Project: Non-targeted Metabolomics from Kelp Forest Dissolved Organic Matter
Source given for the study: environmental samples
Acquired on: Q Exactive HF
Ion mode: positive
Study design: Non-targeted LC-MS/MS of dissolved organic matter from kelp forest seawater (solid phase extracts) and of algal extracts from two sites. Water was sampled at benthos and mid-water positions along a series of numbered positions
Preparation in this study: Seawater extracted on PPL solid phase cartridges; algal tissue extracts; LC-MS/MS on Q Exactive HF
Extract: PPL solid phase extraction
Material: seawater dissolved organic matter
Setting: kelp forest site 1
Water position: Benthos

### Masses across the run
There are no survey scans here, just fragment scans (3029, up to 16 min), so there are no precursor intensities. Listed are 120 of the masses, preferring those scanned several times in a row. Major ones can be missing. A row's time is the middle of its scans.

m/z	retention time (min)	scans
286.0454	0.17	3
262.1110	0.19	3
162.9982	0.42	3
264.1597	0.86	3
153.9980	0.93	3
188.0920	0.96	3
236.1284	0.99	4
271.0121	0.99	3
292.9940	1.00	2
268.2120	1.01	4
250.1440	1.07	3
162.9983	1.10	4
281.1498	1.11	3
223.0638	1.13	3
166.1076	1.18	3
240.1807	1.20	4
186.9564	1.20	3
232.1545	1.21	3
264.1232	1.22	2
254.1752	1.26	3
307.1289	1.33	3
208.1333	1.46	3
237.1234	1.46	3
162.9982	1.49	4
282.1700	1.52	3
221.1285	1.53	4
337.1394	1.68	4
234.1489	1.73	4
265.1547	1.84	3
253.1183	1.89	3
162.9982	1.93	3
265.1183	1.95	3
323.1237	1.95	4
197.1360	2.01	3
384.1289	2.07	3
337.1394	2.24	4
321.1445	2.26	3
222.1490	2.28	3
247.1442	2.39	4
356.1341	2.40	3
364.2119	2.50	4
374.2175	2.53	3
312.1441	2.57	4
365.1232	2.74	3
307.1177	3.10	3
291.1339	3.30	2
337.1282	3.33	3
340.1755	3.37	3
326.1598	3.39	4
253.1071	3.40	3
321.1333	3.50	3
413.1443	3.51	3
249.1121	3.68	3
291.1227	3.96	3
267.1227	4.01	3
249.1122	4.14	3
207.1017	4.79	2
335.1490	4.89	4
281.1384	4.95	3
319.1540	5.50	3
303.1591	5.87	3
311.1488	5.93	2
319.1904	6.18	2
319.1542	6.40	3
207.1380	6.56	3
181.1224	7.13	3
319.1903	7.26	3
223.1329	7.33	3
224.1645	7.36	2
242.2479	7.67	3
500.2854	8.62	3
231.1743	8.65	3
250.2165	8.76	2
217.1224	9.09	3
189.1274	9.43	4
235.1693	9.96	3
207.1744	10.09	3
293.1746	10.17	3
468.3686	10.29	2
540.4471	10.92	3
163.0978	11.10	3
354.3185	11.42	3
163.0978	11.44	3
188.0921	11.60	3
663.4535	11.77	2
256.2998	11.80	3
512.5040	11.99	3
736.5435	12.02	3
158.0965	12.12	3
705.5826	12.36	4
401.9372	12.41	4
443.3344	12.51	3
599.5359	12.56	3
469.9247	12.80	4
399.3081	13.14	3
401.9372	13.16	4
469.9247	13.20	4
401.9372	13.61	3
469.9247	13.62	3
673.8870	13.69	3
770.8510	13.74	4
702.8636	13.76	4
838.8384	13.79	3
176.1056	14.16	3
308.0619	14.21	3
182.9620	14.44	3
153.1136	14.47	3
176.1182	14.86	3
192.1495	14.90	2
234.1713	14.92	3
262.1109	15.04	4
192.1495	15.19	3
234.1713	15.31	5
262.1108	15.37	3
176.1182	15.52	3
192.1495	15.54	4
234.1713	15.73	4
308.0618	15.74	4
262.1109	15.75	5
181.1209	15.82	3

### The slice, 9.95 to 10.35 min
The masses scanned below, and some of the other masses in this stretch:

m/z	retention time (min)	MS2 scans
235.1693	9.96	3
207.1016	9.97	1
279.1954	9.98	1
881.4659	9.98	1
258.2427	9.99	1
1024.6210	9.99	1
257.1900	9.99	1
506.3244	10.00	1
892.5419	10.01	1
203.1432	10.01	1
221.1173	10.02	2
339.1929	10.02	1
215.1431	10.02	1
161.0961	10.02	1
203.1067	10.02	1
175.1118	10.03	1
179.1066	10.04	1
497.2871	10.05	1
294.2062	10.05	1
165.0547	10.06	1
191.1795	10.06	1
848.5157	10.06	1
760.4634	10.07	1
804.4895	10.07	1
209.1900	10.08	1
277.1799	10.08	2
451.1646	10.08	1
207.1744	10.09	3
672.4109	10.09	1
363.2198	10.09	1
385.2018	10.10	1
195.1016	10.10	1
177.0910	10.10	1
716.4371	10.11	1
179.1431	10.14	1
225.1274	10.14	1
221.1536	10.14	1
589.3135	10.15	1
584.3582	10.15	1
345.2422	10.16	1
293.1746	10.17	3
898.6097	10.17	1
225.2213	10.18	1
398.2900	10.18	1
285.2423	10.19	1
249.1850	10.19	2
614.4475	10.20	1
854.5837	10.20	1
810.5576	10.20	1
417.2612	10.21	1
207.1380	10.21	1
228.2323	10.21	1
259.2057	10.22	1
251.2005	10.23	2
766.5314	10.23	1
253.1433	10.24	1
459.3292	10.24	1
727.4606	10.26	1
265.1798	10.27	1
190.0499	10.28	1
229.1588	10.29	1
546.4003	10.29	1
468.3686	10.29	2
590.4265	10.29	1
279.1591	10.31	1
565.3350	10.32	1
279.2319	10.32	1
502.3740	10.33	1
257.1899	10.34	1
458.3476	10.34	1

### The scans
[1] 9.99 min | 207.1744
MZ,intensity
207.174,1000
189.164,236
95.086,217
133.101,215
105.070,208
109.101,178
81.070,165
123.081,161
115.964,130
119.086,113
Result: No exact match. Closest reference: b-Caryophyllene oxide, C=C1CCC2OC2(C)CCC2C1CC2(C)C ([M+H]+ 221.1900), shifted by -14.0157 (-CH2). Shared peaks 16, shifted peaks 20. Likely C14H22O, observed as [M+H]+. Suggests one CH2 fewer (demethylated form or lower homolog). The formula is firmer than the structure.
Fragment ions: 207.174 = C14H23O+ (precursor); 189.164 = C14H21+; 133.101 = C10H13+; 123.081 = C8H11O+; 119.086 = C9H11+; 109.101 = C8H13+; 105.070 = C8H9+; 95.086 = C7H11+; 81.070 = C6H9+

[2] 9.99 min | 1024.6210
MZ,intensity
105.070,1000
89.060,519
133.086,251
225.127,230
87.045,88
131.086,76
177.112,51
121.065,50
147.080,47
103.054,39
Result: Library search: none. No formula scored well. By mass alone: 133.086 C6H13O3+, 131.086 C10H11+, 105.070 C8H9+, 89.060 C4H9O2+. Often a marker: 133.086 (polyethylene glycol unit), 89.060 (polyethylene glycol unit); isomers are possible.

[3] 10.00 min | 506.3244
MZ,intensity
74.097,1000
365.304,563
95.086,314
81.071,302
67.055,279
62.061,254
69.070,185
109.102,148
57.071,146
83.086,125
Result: [M+H]+ of LPE 20:2, C25H48NO7P (rule-based lipid annotation).
Fragment ions: 109.102 = C8H13+; 95.086 = C7H11+; 83.086 = C6H11+; 81.071 = C6H9+; 74.097 = C4H12N+; 69.070 = C5H9+; 67.055 = C5H7+; 62.061 = C2H8NO+; 57.071 = C4H9+

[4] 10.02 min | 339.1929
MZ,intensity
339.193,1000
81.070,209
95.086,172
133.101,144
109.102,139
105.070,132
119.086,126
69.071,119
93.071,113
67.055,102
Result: Ion C20H28NaO3+, likely [M+Na]+ of C20H28O3; structure open.
Fragment ions: 339.193 = C20H28NaO3+ (precursor); 133.101 = C10H13+; 119.086 = C9H11+; 109.102 = C8H13+; 105.070 = C8H9+; 95.086 = C7H11+; 93.071 = C7H9+; 81.070 = C6H9+; 69.071 = C5H9+; 67.055 = C5H7+

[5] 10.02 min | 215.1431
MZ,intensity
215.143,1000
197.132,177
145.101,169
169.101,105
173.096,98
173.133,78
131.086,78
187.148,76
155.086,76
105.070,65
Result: The ion is C15H19O+.
Fragment ions: 215.143 = C15H19O+ (precursor); 197.132 = C15H17+; 187.148 = C14H19+; 173.133 = C13H17+; 173.096 = C12H13O+; 169.101 = C13H13+; 155.086 = C12H11+; 145.101 = C11H13+; 131.086 = C10H11+; 105.070 = C8H9+

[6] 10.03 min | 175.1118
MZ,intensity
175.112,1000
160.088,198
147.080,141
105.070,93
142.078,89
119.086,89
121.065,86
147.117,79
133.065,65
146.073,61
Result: The ion is C12H15O+.
Fragment ions: 175.112 = C12H15O+ (precursor); 160.088 = C11H12O+•; 147.117 = C11H15+; 147.080 = C10H11O+; 146.073 = C10H10O+•; 142.078 = C11H10+•; 133.065 = C9H9O+; 121.065 = C8H9O+; 119.086 = C9H11+; 105.070 = C8H9+

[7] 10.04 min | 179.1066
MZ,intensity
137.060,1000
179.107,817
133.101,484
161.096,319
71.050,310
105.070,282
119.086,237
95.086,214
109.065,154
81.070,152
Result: The ion is C11H15O2+.
Fragment ions: 179.107 = C11H15O2+ (precursor); 161.096 = C11H13O+; 137.060 = C8H9O2+; 133.101 = C10H13+; 119.086 = C9H11+; 109.065 = C7H9O+; 105.070 = C8H9+; 95.086 = C7H11+; 81.070 = C6H9+; 71.050 = C4H7O+

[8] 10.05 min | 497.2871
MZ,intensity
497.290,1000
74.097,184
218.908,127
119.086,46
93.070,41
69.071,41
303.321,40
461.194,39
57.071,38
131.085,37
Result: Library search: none. No formula scored well. By mass alone: 131.085 C10H11+, 119.086 C9H11+, 93.070 C7H9+, 74.097 C4H12N+.

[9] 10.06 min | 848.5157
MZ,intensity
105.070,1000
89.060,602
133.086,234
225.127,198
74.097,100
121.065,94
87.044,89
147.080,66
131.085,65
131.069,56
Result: Ion C46H74NO13+, likely [M+NH4]+ of C46H70O13; structure open.
Chance of each structure for C46H70O13 [M+NH4]+: CC(OCCOCCOCCOCCOCCOCCOCCOCCOCCOCCOCCOCCOc1ccc(C(C)c2ccccc2)cc1)c1ccccc1 (in silico) (0.11); not listed (0.89)
Fragment ions: 147.080 = C10H11O+; 131.085 = C10H11+; 121.065 = C8H9O+; 105.070 = C8H9+; 87.044 = C4H7O2+

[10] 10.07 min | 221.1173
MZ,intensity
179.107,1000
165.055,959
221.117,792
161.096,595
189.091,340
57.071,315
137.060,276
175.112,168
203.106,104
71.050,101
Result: The ion is C13H17O3+.
Fragment ions: 221.117 = C13H17O3+ (precursor); 203.106 = C13H15O2+; 189.091 = C12H13O2+; 179.107 = C11H15O2+; 175.112 = C12H15O+; 165.055 = C9H9O3+; 161.096 = C11H13O+; 137.060 = C8H9O2+; 71.050 = C4H7O+; 57.071 = C4H9+

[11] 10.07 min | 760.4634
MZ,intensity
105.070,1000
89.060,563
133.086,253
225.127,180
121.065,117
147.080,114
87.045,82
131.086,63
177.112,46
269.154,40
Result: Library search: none. No formula scored well. By mass alone: 147.080 C10H11O+, 133.086 C6H13O3+, 131.086 C10H11+, 121.065 C8H9O+, 105.070 C8H9+, 89.060 C4H9O2+, 87.045 C4H7O2+. Often a marker: 133.086 (polyethylene glycol unit), 89.060 (polyethylene glycol unit); isomers are possible.

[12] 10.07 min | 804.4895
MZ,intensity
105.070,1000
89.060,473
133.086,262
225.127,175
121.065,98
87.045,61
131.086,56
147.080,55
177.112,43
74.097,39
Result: Ion C44H70NO12+, likely [M+NH4]+ of C44H66O12; structure open.
Fragment ions: 225.127 = C16H17O+; 147.080 = C10H11O+; 131.086 = C10H11+; 121.065 = C8H9O+; 105.070 = C8H9+; 87.045 = C4H7O2+

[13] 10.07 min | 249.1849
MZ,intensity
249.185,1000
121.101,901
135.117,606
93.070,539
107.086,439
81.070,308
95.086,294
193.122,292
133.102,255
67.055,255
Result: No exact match. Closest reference: FA 18:3;O ([M+H-H2O]+ 277.2162), shifted by -28.0313 (-C2H4). 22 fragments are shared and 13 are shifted. That gives C16H25O2+. The link is tentative.
Fragment ions: 249.185 = C16H25O2+ (precursor); 193.122 = C12H17O2+; 135.117 = C10H15+; 133.102 = C10H13+; 121.101 = C9H13+; 107.086 = C8H11+; 95.086 = C7H11+; 93.070 = C7H9+; 81.070 = C6H9+; 67.055 = C5H7+

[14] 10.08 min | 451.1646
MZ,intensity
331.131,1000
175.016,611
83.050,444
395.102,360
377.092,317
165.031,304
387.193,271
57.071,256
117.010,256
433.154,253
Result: Tentative composition C19H33O8P2+.
Fragment ions: 433.154 = C19H31O7P2+; 395.102 = C15H25O8P2+; 377.092 = C15H23O7P2+; 175.016 = C6H8O4P+; 165.031 = C5H10O4P+; 83.050 = C5H7O+; 57.071 = C4H9+

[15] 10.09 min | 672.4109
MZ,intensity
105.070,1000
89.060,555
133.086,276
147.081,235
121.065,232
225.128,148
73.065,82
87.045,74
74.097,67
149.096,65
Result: Tentative composition C33H63KNO10+. This ion alone may not settle the call.
Fragment ions: 225.128 = C16H17O+; 149.096 = C10H13O+; 147.081 = C10H11O+; 133.086 = C6H13O3+; 121.065 = C8H9O+; 105.070 = C8H9+; 89.060 = C4H9O2+; 87.045 = C4H7O2+; 74.097 = C4H12N+; 73.065 = C4H9O+

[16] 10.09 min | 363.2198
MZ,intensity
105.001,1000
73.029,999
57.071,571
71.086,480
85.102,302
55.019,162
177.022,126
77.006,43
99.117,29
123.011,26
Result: Tentative composition C18H35O5S+.
Chance of each structure for C18H34O5S [M+H]+: CCCCCCCCCCCCOC(=O)CCS(=O)CCC(=O)O (in silico) (0.17); not listed (0.83)
Fragment ions: 177.022 = C6H9O4S+; 105.001 = C3H5O2S+; 85.102 = C6H13+; 77.006 = C2H5OS+; 73.029 = C3H5O2+; 71.086 = C5H11+; 57.071 = C4H9+; 55.019 = C3H3O+

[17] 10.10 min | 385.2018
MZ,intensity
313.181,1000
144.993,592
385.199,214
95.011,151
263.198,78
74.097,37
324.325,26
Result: Tentative composition C18H34NaO5S+.
Chance of each structure for C18H34O5S [M+Na]+: CCCCCCCCCCCCOC(=O)CCS(=O)CCC(=O)O (in silico) (0.13); not listed (0.87)
Fragment ions: 385.199 = C18H34NaO5S+ (precursor); 313.181 = C15H30NaO3S+; 263.198 = C15H28NaO2+; 144.993 = C3H6NaO3S+; 95.011 = C3H4NaO2+

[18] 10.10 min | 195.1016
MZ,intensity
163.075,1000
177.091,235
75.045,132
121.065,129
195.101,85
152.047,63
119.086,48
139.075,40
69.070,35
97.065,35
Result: The ion is C11H15O3+.
Fragment ions: 195.101 = C11H15O3+ (precursor); 177.091 = C11H13O2+; 163.075 = C10H11O2+; 139.075 = C8H11O2+; 121.065 = C8H9O+; 119.086 = C9H11+; 75.045 = C3H7O2+

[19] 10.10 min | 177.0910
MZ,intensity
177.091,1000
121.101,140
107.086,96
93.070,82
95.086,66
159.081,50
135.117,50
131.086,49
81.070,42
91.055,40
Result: The ion is C11H13O2+.
Fragment ions: 177.091 = C11H13O2+ (precursor); 159.081 = C11H11O+; 131.086 = C10H11+; 121.101 = C9H13+; 107.086 = C8H11+; 95.086 = C7H11+; 93.070 = C7H9+; 91.055 = C7H7+; 81.070 = C6H9+

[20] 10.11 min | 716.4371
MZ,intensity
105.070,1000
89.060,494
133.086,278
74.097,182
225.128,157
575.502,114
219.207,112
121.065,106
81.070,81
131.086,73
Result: Tentative composition C40H62NO10+.
Fragment ions: 225.128 = C16H17O+; 131.086 = C10H11+; 121.065 = C8H9O+; 105.070 = C8H9+; 81.070 = C6H9+

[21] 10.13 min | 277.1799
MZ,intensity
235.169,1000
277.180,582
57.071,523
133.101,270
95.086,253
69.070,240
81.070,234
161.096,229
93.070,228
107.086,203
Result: The ion is C17H25O3+.
Fragment ions: 277.180 = C17H25O3+ (precursor); 235.169 = C15H23O2+; 161.096 = C11H13O+; 133.101 = C10H13+; 107.086 = C8H11+; 95.086 = C7H11+; 93.070 = C7H9+; 81.070 = C6H9+; 69.070 = C5H9+; 57.071 = C4H9+

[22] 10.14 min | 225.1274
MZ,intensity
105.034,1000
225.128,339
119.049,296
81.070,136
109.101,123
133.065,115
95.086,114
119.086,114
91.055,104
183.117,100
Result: The ion is C16H17O+.
Fragment ions: 225.128 = C16H17O+ (precursor); 183.117 = C14H15+; 133.065 = C9H9O+; 119.086 = C9H11+; 119.049 = C8H7O+; 109.101 = C8H13+; 105.034 = C7H5O+; 95.086 = C7H11+; 91.055 = C7H7+; 81.070 = C6H9+

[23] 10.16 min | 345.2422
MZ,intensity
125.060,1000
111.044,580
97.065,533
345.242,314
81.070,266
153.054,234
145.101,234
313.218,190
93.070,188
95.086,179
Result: The ion is C22H33O3+.
Fragment ions: 345.242 = C22H33O3+ (precursor); 153.054 = C8H9O3+; 145.101 = C11H13+; 125.060 = C7H9O2+; 111.044 = C6H7O2+; 97.065 = C6H9O+; 95.086 = C7H11+; 93.070 = C7H9+; 81.070 = C6H9+

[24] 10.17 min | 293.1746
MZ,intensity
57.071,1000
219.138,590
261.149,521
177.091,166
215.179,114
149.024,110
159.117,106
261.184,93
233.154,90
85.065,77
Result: Ion C17H25O4+, likely [M+H]+ of C17H24O4; structure open.
Fragment ions: 261.149 = C16H21O3+; 233.154 = C15H21O2+; 219.138 = C14H19O2+; 215.179 = C16H23+; 177.091 = C11H13O2+; 159.117 = C12H15+; 149.024 = C8H5O3+; 85.065 = C5H9O+; 57.071 = C4H9+

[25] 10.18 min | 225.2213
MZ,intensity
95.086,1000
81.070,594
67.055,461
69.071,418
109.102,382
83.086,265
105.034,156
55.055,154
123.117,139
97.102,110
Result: The ion is C15H29O+.
Fragment ions: 123.117 = C9H15+; 109.102 = C8H13+; 97.102 = C7H13+; 95.086 = C7H11+; 83.086 = C6H11+; 81.070 = C6H9+; 69.071 = C5H9+; 67.055 = C5H7+; 55.055 = C4H7+

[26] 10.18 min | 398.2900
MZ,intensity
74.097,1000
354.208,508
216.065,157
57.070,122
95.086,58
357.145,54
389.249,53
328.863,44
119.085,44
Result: The ion is C22H40NO5+.
Fragment ions: 119.085 = C9H11+; 95.086 = C7H11+; 74.097 = C4H12N+; 57.070 = C4H9+

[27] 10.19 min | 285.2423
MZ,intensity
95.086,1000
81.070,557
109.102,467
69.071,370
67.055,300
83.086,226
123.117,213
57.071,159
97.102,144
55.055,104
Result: The ion is C17H33O3+.
Fragment ions: 123.117 = C9H15+; 109.102 = C8H13+; 97.102 = C7H13+; 95.086 = C7H11+; 83.086 = C6H11+; 81.070 = C6H9+; 69.071 = C5H9+; 67.055 = C5H7+; 57.071 = C4H9+; 55.055 = C4H7+

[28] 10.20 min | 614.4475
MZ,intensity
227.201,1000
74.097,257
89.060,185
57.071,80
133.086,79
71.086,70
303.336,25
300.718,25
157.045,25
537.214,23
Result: The ion is C30H64NO11+.
Fragment ions: 227.201 = C14H27O2+; 133.086 = C6H13O3+; 89.060 = C4H9O2+; 71.086 = C5H11+; 57.071 = C4H9+

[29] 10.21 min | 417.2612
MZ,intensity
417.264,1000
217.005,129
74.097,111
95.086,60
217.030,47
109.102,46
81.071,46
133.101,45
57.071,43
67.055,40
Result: Tentative composition C18H42O8P+. This ion alone may not settle the call.

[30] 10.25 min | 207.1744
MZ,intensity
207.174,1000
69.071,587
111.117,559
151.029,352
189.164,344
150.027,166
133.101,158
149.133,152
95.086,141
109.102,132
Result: The ion is C14H23O+.
Fragment ions: 207.174 = C14H23O+ (precursor); 189.164 = C14H21+; 149.133 = C11H17+; 133.101 = C10H13+; 111.117 = C8H15+; 109.102 = C8H13+; 95.086 = C7H11+; 69.071 = C5H9+

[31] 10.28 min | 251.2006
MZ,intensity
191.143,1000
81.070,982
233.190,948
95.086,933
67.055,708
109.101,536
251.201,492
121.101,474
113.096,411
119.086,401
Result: Ion C16H27O2+, likely [M+H]+ of C16H26O2; structure open.
Fragment ions: 251.201 = C16H27O2+ (precursor); 233.190 = C16H25O+; 191.143 = C13H19O+; 121.101 = C9H13+; 119.086 = C9H11+; 113.096 = C7H13O+; 109.101 = C8H13+; 95.086 = C7H11+; 81.070 = C6H9+; 67.055 = C5H7+

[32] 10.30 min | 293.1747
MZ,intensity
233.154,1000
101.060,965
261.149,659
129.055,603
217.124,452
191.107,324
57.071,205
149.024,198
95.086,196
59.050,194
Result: Ion C17H25O4+, likely [M+H]+ of C17H24O4; structure open.
Chance of each structure for C17H24O4 [M+H]+: COC(=O)CCCC(=O)c1cc(C(C)C)c(OC)cc1C (0.11); methyl 5-(4-ethoxy-2,3,6-trimethylphenyl)-5-oxopentanoate, CCOc1cc(C)c(C(=O)CCCC(=O)OC)c(C)c1C (0.06); not listed (0.83)
Fragment ions: 261.149 = C16H21O3+; 233.154 = C15H21O2+; 217.124 = C14H17O2+; 191.107 = C12H15O2+; 149.024 = C8H5O3+; 129.055 = C6H9O3+; 101.060 = C5H9O2+; 95.086 = C7H11+; 59.050 = C3H7O+; 57.071 = C4H9+

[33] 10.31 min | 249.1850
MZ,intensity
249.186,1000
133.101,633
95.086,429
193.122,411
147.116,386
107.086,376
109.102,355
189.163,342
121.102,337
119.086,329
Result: The ion is C16H25O2+.
Fragment ions: 249.186 = C16H25O2+ (precursor); 193.122 = C12H17O2+; 189.163 = C14H21+; 147.116 = C11H15+; 133.101 = C10H13+; 121.102 = C9H13+; 119.086 = C9H11+; 109.102 = C8H13+; 107.086 = C8H11+; 95.086 = C7H11+

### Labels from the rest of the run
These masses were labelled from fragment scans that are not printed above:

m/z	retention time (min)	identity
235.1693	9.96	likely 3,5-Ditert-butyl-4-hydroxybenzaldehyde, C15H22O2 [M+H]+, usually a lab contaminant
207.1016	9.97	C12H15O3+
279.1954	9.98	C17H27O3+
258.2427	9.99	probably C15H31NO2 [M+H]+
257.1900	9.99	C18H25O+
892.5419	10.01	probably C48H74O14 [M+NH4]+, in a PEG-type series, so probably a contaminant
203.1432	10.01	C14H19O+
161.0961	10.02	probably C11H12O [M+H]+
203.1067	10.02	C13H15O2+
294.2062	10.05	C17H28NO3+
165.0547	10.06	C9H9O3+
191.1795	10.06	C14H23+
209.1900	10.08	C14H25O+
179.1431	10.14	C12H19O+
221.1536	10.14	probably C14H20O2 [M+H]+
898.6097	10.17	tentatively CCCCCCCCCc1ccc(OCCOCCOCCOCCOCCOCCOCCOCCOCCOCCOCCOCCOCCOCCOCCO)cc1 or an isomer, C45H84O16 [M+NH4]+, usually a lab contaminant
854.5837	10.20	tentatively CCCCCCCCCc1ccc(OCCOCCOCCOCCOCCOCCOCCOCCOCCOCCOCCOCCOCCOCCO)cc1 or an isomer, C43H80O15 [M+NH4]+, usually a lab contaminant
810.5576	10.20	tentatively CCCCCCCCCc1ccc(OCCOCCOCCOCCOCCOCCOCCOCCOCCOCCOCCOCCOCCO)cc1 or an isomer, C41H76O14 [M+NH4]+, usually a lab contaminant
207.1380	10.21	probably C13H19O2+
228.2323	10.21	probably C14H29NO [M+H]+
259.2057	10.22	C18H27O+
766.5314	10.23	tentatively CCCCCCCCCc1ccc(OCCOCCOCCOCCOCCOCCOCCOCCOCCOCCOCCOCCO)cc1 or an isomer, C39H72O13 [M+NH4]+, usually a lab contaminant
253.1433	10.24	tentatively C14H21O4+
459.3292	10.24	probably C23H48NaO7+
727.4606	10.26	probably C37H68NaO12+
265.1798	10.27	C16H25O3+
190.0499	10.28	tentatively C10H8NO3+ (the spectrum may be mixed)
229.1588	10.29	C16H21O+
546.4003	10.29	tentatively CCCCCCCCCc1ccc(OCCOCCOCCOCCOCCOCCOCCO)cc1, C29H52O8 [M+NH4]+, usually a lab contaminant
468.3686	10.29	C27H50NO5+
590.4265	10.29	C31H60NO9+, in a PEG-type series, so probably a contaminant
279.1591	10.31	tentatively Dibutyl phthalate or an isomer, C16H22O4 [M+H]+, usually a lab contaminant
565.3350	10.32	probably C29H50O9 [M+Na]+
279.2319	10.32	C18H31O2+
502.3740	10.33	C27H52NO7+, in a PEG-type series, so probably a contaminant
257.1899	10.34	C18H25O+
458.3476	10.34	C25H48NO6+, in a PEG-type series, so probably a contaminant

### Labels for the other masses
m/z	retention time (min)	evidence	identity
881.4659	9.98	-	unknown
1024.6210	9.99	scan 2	unknown
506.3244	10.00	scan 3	LPE 20:2, C25H48NO7P [M+H]+
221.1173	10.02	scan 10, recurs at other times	C13H17O3+ (perhaps background, or a peak's tail)
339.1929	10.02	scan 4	probably C20H28O3 [M+Na]+
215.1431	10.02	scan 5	C15H19O+
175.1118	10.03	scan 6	C12H15O+
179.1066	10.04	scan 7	C11H15O2+
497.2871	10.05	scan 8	unknown
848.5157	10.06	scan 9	probably C46H70O13 [M+NH4]+, in a PEG-type series, so probably a contaminant
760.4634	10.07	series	probably a PEG-type polymer or detergent, one of a series with steps of C2H4O
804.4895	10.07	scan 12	probably C44H66O12 [M+NH4]+, in a PEG-type series, so probably a contaminant
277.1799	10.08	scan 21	C17H25O3+
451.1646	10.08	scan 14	tentatively C19H33O8P2+
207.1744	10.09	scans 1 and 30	probably C14H22O [M+H]+
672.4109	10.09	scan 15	tentatively C33H63KNO10+, in a PEG-type series, so probably a contaminant
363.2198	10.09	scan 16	tentatively C18H35O5S+
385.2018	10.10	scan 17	tentatively C18H34NaO5S+
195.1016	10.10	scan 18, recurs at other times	C11H15O3+ (perhaps background, or a peak's tail)
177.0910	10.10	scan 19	C11H13O2+
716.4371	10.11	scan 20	tentatively C40H62NO10+, in a PEG-type series, so probably a contaminant
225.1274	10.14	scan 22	C16H17O+
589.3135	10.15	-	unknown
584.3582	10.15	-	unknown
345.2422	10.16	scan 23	C22H33O3+
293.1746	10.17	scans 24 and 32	probably C17H24O4 [M+H]+
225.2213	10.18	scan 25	C15H29O+
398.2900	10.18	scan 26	C22H40NO5+
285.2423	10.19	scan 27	C17H33O3+
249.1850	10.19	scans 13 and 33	C16H25O2+
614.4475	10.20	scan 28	C30H64NO11+
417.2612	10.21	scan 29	tentatively C18H42O8P+
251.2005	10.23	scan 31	probably C16H26O2 [M+H]+